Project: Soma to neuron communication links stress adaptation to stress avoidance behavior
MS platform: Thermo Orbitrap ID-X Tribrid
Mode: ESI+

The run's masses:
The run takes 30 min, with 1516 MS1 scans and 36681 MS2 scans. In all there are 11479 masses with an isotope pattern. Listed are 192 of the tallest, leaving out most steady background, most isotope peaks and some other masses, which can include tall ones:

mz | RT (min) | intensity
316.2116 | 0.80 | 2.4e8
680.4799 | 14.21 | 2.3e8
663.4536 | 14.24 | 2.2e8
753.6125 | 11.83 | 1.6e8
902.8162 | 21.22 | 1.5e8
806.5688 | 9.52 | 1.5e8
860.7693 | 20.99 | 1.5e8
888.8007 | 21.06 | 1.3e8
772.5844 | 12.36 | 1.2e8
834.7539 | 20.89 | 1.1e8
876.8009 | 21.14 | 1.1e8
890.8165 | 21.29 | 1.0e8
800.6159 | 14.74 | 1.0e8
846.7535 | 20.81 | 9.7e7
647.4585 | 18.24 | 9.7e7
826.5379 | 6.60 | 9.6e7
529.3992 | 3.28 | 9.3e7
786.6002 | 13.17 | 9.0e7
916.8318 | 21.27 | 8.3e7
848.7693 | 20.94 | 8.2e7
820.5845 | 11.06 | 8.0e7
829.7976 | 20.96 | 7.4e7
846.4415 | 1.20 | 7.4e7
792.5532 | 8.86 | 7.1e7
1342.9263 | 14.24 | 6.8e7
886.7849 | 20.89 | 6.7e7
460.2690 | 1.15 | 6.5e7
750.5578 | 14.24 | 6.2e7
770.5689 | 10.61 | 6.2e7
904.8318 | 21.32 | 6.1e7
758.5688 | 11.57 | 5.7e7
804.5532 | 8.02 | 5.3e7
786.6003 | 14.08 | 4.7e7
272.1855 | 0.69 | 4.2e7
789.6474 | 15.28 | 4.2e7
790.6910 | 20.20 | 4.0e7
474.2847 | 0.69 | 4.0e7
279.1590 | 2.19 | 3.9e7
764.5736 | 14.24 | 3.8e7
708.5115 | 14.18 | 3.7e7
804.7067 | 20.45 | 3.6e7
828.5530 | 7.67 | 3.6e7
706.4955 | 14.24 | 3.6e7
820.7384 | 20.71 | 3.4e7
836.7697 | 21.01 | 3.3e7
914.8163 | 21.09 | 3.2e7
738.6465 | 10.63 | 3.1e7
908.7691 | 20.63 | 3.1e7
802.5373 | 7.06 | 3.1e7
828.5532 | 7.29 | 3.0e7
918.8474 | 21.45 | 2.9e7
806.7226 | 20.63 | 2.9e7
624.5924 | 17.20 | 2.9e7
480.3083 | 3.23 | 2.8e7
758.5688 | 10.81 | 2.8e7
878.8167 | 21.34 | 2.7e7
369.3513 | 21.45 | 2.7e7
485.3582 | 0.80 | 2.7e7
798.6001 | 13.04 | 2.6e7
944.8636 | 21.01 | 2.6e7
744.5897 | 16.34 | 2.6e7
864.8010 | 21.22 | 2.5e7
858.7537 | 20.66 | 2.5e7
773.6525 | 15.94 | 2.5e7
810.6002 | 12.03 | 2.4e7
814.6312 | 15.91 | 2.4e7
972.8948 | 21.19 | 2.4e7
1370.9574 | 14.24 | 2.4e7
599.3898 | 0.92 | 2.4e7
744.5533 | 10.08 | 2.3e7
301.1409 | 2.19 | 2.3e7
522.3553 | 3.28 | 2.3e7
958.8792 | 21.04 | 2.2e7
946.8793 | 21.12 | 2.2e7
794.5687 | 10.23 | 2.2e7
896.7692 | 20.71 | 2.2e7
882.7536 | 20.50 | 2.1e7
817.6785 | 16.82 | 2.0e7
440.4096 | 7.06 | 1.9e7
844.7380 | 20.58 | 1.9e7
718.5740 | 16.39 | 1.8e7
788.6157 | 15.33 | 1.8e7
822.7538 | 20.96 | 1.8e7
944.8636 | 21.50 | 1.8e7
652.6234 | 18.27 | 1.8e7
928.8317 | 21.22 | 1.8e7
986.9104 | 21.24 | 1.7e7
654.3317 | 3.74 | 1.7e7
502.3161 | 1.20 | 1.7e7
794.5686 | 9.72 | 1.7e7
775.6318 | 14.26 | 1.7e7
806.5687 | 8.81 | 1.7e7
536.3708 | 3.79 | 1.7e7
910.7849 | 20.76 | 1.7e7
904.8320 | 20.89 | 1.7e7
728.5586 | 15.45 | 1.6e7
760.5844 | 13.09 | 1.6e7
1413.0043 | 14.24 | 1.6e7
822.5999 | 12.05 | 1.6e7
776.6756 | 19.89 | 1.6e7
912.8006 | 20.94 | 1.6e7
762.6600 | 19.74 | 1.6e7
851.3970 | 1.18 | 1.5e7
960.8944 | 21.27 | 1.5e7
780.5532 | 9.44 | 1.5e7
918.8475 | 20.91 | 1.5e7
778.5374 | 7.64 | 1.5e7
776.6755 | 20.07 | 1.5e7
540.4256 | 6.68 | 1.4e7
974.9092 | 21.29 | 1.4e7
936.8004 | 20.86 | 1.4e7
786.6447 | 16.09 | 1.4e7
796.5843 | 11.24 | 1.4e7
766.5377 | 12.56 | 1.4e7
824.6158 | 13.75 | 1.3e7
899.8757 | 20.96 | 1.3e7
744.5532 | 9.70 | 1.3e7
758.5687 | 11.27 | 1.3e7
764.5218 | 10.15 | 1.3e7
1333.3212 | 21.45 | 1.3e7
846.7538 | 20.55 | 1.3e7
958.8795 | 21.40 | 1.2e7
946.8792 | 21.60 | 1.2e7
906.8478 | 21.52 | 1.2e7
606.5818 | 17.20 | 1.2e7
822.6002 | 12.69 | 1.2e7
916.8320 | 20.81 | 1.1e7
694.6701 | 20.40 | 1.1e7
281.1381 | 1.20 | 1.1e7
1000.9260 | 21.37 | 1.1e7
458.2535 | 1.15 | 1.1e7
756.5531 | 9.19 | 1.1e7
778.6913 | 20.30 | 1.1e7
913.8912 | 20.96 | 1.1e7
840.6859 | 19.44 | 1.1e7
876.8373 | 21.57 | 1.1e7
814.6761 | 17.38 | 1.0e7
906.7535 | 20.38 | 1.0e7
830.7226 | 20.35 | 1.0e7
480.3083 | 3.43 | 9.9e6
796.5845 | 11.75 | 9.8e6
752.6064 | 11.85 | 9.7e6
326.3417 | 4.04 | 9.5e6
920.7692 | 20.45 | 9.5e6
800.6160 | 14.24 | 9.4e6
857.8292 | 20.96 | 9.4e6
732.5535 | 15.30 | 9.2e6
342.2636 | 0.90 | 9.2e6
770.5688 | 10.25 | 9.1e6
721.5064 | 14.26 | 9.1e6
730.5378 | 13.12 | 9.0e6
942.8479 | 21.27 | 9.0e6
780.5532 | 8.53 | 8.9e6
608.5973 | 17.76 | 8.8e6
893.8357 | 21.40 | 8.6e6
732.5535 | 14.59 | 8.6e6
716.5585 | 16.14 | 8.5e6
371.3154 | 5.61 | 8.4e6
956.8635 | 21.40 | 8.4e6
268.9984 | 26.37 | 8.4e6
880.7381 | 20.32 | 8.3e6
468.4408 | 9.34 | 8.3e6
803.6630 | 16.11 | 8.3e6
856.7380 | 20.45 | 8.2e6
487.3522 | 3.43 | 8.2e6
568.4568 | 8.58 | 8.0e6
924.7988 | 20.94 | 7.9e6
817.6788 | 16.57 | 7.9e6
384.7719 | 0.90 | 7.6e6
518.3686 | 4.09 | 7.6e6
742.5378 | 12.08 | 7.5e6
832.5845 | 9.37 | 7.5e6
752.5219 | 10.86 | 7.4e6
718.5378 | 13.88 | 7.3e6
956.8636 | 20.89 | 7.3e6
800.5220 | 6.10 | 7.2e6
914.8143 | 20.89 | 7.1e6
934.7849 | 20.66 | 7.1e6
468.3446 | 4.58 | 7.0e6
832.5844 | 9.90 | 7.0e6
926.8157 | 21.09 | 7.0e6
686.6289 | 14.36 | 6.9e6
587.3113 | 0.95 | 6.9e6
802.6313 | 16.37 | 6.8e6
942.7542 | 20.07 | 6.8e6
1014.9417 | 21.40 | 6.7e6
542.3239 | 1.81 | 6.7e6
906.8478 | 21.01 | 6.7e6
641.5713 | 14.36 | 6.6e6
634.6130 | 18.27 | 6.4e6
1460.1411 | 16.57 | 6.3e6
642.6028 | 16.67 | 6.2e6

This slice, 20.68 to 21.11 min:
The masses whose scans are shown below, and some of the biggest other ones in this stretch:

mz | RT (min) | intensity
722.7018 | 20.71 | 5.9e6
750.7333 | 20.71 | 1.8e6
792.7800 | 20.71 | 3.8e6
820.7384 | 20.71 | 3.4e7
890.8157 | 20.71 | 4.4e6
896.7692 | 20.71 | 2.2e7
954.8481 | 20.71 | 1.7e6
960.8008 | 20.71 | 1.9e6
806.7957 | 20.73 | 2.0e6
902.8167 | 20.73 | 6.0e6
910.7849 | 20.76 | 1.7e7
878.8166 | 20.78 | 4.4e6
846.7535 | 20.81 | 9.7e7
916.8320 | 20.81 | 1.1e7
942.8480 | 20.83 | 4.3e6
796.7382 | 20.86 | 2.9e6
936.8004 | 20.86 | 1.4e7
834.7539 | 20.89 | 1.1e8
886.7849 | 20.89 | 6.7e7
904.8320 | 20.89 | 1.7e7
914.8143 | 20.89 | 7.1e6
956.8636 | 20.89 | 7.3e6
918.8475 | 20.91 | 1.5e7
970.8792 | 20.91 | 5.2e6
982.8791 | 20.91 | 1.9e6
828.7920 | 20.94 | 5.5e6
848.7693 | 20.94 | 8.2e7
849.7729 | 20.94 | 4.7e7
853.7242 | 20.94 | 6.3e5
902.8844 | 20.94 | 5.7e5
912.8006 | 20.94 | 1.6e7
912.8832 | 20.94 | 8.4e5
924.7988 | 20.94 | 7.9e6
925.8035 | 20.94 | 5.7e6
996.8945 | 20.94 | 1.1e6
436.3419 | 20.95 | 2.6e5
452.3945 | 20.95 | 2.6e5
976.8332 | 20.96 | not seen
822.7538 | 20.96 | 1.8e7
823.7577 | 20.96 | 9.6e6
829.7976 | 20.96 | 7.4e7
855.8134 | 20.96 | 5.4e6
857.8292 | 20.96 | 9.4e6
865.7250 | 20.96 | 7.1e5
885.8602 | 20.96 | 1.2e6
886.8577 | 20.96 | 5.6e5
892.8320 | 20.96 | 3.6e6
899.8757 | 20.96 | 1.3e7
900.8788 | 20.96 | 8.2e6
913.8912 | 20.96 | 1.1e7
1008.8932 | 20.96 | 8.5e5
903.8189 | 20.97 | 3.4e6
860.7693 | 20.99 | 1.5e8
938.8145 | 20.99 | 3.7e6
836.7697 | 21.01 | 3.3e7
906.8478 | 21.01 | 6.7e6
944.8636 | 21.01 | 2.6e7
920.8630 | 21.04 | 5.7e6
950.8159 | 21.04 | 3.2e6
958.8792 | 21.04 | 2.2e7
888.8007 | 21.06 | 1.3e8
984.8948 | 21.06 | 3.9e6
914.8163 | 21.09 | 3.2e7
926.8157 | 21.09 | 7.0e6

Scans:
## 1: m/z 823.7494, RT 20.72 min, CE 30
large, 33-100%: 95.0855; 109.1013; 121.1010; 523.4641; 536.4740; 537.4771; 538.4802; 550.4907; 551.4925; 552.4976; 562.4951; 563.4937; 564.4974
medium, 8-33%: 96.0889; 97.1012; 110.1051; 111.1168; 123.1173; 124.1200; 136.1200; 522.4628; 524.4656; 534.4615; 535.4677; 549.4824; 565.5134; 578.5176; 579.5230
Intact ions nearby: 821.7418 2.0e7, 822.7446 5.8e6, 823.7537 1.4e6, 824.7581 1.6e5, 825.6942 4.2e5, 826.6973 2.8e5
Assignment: Ion formula C50H99N2O6+; adduct and structure open. This ion alone may not settle the call.

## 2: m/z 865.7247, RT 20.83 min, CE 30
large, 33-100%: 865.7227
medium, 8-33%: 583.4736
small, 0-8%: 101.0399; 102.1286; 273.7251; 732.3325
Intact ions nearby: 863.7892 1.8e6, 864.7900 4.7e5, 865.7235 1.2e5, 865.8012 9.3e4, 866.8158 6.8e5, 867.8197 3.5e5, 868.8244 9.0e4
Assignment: Ion formula probably C54H98NaO6+. A better scan would help confirm this.

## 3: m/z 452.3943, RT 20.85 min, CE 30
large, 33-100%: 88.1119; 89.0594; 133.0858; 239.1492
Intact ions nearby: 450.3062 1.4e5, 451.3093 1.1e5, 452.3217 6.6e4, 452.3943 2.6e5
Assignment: Ion formula probably C24H54NO6+. Likely class: Organooxygen compounds.
Annotated peaks: 239.1492 C10H23O6+

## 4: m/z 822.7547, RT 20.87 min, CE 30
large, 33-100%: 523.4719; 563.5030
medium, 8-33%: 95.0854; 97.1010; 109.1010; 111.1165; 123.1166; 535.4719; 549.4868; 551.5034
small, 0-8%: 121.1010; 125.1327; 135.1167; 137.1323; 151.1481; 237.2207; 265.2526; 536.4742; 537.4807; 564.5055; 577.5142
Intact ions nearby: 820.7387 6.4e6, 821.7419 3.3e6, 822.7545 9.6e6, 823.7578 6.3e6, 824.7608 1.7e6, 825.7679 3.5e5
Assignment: triacylglycerol; TG 48:1; C51H96O6; [M+NH4]+. Only the total of carbons and double bonds is known.
Annotated peaks: 95.0854 C7H11+; 97.1010 C7H13+; 109.1010 C8H13+; 111.1165 C8H15+; 123.1166 C9H15+; 135.1167 C10H15+; 137.1323 C10H17+; 265.2526 C18H33O+; 523.4719 C33H63O4+; 535.4719 C34H63O4+; 549.4868 C35H65O4+; 551.5034 C35H67O4+; 563.5030 C36H67O4+

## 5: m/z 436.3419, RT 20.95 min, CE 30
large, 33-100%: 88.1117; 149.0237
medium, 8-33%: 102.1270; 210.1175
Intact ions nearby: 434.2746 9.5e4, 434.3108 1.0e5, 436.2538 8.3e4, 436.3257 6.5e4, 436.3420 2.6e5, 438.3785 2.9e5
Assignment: Ion formula C26H46NO4+; adduct and structure open. Likely class: Benzene and substituted derivatives.
Annotated peaks: 149.0237 C8H5O3+

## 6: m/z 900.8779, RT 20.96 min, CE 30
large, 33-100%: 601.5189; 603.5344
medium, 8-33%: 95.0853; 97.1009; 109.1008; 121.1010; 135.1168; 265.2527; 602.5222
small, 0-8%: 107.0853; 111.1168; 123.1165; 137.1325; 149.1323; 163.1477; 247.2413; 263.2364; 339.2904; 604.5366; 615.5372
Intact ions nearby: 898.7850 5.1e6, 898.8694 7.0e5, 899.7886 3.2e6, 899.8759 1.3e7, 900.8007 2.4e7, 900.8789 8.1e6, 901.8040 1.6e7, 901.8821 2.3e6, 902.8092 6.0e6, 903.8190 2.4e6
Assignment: By mass alone: 149.1323 C11H17+, 135.1168 C10H15+, 123.1165 C9H15+, 121.1010 C9H13+, 109.1008 C8H13+, 97.1009 C7H13+, 95.0853 C7H11+. No formula scored well. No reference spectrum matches. The spectrum may be mixed.

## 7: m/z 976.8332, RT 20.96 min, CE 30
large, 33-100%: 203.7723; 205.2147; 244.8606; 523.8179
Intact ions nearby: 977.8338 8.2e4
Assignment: Ion formula probably C63H110NO6+. Some main peaks are unassigned, so the spectrum may be mixed.

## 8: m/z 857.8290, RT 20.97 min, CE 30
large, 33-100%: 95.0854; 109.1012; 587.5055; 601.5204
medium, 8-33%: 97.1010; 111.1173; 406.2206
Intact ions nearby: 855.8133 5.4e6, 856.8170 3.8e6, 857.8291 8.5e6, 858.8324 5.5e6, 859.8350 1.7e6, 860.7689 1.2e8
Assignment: By mass alone: 109.1012 C8H13+, 97.1010 C7H13+, 95.0854 C7H11+. No formula scored well. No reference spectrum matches.

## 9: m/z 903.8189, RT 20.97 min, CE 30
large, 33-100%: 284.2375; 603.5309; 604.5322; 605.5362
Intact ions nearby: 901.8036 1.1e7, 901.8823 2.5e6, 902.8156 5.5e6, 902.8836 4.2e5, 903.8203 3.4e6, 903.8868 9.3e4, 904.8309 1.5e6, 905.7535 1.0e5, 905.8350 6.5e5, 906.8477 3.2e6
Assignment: Ion formula probably C57H108NO6+. The selected precursor is its M+1 isotope peak.

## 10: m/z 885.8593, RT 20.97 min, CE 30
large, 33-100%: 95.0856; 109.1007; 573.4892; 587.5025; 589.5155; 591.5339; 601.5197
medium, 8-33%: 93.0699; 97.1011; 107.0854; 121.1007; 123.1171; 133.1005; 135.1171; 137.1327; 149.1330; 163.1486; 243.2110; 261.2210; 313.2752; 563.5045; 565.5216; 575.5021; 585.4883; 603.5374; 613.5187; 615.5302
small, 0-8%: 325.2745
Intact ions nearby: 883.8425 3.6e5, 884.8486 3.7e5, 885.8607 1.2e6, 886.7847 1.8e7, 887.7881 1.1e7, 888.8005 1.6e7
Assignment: By mass alone: 137.1327 C10H17+, 133.1005 C10H13+, 123.1171 C9H15+, 121.1007 C9H13+, 109.1007 C8H13+, 107.0854 C8H11+, 97.1011 C7H13+, 95.0856 C7H11+, 93.0699 C7H9+. No formula scored well. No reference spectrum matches.

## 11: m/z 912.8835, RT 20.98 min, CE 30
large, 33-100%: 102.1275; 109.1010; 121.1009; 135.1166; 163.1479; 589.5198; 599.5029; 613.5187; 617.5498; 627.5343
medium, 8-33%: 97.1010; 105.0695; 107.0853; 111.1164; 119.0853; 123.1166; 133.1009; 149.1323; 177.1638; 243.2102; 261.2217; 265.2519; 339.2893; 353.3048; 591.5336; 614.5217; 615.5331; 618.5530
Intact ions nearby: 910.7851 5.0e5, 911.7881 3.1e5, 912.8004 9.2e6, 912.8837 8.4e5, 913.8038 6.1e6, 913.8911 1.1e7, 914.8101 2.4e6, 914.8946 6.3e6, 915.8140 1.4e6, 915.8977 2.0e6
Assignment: By mass alone: 163.1479 C12H19+, 149.1323 C11H17+, 135.1166 C10H15+, 133.1009 C10H13+, 123.1166 C9H15+, 121.1009 C9H13+, 119.0853 C9H11+, 111.1164 C8H15+, 109.1010 C8H13+, 107.0853 C8H11+, 105.0695 C8H9+, 102.1275 C6H16N+, 97.1010 C7H13+. No formula scored well. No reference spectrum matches. The spectrum may be mixed.

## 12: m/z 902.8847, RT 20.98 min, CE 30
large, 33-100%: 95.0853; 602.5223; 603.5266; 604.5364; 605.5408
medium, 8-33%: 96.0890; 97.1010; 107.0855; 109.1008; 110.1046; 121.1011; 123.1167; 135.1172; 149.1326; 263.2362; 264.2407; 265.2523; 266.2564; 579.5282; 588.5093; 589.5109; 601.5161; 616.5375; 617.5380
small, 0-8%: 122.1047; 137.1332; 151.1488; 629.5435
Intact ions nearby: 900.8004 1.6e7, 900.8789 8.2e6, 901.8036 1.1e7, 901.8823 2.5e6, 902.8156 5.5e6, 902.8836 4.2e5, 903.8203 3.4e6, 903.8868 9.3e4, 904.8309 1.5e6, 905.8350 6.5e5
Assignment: By mass alone: 149.1326 C11H17+, 123.1167 C9H15+, 121.1011 C9H13+, 109.1008 C8H13+, 107.0855 C8H11+, 97.1010 C7H13+, 95.0853 C7H11+. No formula scored well. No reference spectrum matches. The spectrum may be mixed.

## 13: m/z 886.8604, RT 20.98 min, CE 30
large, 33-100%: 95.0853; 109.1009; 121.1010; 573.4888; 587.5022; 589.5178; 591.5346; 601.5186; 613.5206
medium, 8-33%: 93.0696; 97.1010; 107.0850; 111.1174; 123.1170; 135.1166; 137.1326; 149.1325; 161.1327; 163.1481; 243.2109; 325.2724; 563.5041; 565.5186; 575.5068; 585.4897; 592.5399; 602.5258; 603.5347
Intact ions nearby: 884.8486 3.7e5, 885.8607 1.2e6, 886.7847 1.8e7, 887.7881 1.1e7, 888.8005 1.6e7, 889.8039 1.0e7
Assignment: By mass alone: 163.1481 C12H19+, 149.1325 C11H17+, 137.1326 C10H17+, 135.1166 C10H15+, 123.1170 C9H15+, 121.1010 C9H13+, 109.1009 C8H13+, 107.0850 C8H11+, 97.1010 C7H13+, 95.0853 C7H11+, 93.0696 C7H9+. No formula scored well. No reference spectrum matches. The spectrum may be mixed.

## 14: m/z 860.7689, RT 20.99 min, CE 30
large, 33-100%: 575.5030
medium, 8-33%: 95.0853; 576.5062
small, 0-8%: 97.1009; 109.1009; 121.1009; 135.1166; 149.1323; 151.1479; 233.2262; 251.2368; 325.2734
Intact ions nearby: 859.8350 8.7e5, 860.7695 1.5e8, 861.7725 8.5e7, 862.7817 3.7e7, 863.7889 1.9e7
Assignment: Level 3: TG 51:3 | C54H98O6 | [M+NH4]+. Sum composition; the individual chains are not resolved.
Annotated peaks: 95.0853 C7H11+; 97.1009 C7H13+; 109.1009 C8H13+; 121.1009 C9H13+; 135.1166 C10H15+; 149.1323 C11H17+; 233.2262 C17H29+; 251.2368 C17H31O+; 325.2734 C20H37O3+; 575.5030 C37H67O4+

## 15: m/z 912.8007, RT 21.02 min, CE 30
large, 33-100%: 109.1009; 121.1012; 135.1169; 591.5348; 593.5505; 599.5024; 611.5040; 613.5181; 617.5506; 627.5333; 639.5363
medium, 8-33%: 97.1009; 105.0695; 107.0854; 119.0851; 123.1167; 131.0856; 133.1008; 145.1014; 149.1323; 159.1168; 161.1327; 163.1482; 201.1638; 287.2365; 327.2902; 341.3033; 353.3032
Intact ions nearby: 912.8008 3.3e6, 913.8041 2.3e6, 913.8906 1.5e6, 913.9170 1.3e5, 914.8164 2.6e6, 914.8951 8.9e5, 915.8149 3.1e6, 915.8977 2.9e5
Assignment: Ion formula C58H106NO6+; adduct and structure open. Likely class: Glycerolipids.
Annotated peaks: 97.1009 C7H13+; 105.0695 C8H9+; 107.0854 C8H11+; 109.1009 C8H13+; 119.0851 C9H11+; 121.1012 C9H13+; 123.1167 C9H15+; 131.0856 C10H11+; 133.1008 C10H13+; 135.1169 C10H15+; 145.1014 C11H13+; 149.1323 C11H17+; 159.1168 C12H15+; 161.1327 C12H17+; 163.1482 C12H19+; 201.1638 C15H21+; 287.2365 C20H31O+; 591.5348 C38H71O4+; 593.5505 C38H73O4+; 599.5024 C39H67O4+; 611.5040 C40H67O4+; 613.5181 C40H69O4+; 617.5506 C40H73O4+; 627.5333 C41H71O4+

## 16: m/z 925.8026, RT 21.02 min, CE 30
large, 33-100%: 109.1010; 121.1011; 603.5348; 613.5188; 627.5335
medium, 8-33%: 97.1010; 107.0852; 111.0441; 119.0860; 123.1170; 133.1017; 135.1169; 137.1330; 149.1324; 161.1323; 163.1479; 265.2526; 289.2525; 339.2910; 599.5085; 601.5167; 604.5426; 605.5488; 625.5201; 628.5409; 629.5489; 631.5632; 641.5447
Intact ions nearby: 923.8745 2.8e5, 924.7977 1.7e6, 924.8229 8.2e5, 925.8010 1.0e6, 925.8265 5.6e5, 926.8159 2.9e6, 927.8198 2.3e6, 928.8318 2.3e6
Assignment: Ion formula probably C59H106NO6+.

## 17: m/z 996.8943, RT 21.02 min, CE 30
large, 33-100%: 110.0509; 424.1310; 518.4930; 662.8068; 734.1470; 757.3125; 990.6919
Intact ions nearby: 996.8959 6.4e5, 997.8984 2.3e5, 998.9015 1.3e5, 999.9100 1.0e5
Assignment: Ion formula probably C64H118NO6+. A better scan would help confirm this. Some main peaks are unassigned, so the spectrum may be mixed.

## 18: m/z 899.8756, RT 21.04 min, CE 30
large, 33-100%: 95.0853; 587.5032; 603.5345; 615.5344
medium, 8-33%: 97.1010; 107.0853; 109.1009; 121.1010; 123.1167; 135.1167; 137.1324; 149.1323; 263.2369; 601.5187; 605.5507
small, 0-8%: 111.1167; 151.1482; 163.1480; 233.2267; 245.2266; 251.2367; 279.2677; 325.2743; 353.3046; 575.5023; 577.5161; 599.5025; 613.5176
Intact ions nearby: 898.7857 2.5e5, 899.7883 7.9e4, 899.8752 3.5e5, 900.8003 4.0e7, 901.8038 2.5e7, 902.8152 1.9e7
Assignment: By mass alone: 163.1480 C12H19+, 149.1323 C11H17+, 137.1324 C10H17+, 135.1167 C10H15+, 123.1167 C9H15+, 121.1010 C9H13+, 111.1167 C8H15+, 109.1009 C8H13+, 107.0853 C8H11+, 97.1010 C7H13+, 95.0853 C7H11+. No formula scored well. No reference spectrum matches.

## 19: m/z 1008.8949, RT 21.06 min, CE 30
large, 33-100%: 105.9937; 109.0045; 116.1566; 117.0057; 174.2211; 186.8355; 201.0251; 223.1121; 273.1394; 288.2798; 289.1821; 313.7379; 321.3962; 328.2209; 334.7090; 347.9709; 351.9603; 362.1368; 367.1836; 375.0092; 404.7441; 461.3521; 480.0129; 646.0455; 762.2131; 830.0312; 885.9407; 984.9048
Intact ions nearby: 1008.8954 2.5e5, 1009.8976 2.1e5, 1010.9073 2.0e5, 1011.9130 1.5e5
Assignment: Ion formula probably C65H118NO6+. Some main peaks are unassigned, so the spectrum may be mixed.

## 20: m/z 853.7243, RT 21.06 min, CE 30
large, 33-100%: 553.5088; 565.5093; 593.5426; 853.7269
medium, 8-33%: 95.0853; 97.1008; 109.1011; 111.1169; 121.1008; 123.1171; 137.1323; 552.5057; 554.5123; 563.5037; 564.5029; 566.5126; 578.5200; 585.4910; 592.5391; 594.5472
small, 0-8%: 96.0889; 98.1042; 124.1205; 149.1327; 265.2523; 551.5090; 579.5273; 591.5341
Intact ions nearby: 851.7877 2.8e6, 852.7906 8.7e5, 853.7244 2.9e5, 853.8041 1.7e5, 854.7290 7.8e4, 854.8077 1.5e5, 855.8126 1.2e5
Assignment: Ion formula probably C53H98NaO6+.

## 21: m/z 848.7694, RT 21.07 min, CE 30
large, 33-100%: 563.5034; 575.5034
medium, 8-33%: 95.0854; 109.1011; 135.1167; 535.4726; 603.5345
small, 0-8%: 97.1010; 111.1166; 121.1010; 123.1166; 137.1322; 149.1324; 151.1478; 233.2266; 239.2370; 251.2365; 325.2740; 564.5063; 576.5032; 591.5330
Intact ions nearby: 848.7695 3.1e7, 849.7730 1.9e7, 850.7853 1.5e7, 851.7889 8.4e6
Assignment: Lipid: TG 50:2 (C53H98O6, [M+NH4]+).
Annotated peaks: 95.0854 C7H11+; 97.1010 C7H13+; 109.1011 C8H13+; 121.1010 C9H13+; 123.1166 C9H15+; 135.1167 C10H15+; 149.1324 C11H17+; 233.2266 C17H29+; 251.2365 C17H31O+; 535.4726 C34H63O4+; 563.5034 C36H67O4+; 575.5034 C37H67O4+; 591.5330 C38H71O4+; 603.5345 C39H71O4+

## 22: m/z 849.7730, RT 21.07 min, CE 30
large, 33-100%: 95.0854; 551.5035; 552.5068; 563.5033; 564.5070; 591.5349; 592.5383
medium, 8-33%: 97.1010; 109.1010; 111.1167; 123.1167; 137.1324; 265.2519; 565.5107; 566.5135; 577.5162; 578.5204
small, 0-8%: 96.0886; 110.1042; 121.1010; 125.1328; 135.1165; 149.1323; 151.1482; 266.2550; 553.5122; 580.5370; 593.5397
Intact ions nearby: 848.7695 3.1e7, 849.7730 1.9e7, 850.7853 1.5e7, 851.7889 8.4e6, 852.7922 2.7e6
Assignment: Ion formula C53H102NO6+; adduct and structure open. The selected precursor is its M+1 isotope peak.

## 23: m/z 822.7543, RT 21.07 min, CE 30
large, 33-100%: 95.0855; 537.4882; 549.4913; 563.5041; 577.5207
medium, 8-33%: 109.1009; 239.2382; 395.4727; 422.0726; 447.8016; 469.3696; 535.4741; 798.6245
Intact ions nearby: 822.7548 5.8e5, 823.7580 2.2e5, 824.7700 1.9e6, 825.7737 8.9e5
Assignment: triacylglycerol; TG 48:1; C51H96O6; [M+NH4]+.
Annotated peaks: 95.0855 C7H11+; 109.1009 C8H13+; 537.4882 C34H65O4+; 563.5041 C36H67O4+

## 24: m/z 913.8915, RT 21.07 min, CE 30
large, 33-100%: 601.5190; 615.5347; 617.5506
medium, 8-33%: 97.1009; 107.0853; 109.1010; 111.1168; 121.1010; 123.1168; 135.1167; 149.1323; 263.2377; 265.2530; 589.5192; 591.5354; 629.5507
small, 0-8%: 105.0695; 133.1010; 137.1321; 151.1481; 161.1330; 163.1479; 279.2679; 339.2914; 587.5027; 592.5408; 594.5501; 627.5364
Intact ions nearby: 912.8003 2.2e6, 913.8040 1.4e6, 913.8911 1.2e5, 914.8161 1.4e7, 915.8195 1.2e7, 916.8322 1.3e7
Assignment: By mass alone: 163.1479 C12H19+, 149.1323 C11H17+, 137.1321 C10H17+, 135.1167 C10H15+, 123.1168 C9H15+, 121.1010 C9H13+, 111.1168 C8H15+, 109.1010 C8H13+, 107.0853 C8H11+, 97.1009 C7H13+. No formula scored well. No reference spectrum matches. The spectrum may be mixed.

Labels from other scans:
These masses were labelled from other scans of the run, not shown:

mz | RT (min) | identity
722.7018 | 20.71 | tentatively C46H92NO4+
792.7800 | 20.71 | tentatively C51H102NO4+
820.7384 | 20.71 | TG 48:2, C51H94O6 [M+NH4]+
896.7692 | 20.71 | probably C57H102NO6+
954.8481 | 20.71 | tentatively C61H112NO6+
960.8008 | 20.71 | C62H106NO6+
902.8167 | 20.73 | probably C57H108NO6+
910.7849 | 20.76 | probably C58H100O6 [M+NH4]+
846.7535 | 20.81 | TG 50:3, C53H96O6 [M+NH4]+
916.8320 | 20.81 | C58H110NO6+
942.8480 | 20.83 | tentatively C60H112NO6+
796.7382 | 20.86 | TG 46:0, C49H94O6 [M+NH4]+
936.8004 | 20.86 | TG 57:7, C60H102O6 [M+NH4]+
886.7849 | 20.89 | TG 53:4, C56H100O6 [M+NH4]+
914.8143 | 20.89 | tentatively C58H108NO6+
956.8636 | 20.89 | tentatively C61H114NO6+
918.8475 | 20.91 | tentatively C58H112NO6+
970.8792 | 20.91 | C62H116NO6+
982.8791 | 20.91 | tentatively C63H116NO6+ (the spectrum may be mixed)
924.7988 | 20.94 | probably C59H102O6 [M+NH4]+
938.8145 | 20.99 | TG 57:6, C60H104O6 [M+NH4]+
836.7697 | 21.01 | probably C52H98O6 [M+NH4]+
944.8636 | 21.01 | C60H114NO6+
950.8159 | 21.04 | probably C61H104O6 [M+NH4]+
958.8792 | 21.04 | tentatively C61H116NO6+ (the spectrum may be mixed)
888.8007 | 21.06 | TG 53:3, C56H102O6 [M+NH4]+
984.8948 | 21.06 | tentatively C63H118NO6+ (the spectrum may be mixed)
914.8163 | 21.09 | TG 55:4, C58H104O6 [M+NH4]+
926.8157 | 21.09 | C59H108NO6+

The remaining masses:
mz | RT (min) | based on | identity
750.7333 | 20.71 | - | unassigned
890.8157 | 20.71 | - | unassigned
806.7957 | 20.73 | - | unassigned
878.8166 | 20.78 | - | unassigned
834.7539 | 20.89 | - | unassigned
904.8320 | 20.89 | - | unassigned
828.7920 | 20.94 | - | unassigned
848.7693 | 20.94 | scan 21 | TG 50:2, C53H98O6 [M+NH4]+
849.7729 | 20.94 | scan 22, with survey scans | probably an isotope peak of 848.7693
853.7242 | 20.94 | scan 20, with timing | probably [M+Na]+ of the molecule that gives 848.7693 (TG 50:2)
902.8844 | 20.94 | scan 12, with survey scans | probably an isotope peak of 899.8757
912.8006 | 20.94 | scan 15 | C58H106NO6+
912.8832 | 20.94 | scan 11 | unassigned
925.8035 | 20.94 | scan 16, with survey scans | probably an isotope peak of 924.7988
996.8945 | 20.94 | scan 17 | tentatively C64H118NO6+ (the spectrum may be mixed)
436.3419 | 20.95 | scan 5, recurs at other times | C26H46NO4+ (perhaps background, or a peak's tail)
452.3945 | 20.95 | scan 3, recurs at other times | tentatively C24H54NO6+ (perhaps background, or a peak's tail)
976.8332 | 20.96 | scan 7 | tentatively C63H110NO6+ (the spectrum may be mixed) (not in the survey scan, so doubtful)
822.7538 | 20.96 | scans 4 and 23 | TG 48:1, C51H96O6 [M+NH4]+
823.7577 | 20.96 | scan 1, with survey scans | probably an isotope peak of 822.7538, and not the ion that its scan alone suggests
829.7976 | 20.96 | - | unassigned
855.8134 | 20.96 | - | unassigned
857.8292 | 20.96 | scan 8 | unassigned
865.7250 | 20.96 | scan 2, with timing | probably [M+Na]+ of the molecule that gives 860.7693 (TG 51:3)
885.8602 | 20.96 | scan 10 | unassigned
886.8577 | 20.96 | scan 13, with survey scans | probably an isotope peak of 885.8602
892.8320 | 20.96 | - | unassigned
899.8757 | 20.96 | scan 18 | unassigned
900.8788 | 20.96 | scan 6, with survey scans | probably an isotope peak of 899.8757
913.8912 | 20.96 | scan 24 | unassigned
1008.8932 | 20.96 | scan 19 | tentatively C65H118NO6+ (the spectrum may be mixed)
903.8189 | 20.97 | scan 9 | perhaps an isotope peak of C57H108NO6+
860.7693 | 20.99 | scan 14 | TG 51:3, C54H98O6 [M+NH4]+
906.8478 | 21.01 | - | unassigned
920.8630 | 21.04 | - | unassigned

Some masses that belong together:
- At 20.94 min, 2 masses probably come from one molecule, TG 50:2 (C53H98O6): 848.7693 [M+NH4]+ and 853.7242 [M+Na]+.
- At 20.99 min, 2 masses probably come from one molecule, TG 51:3 (C54H98O6): 860.7693 [M+NH4]+ and 865.7250 [M+Na]+.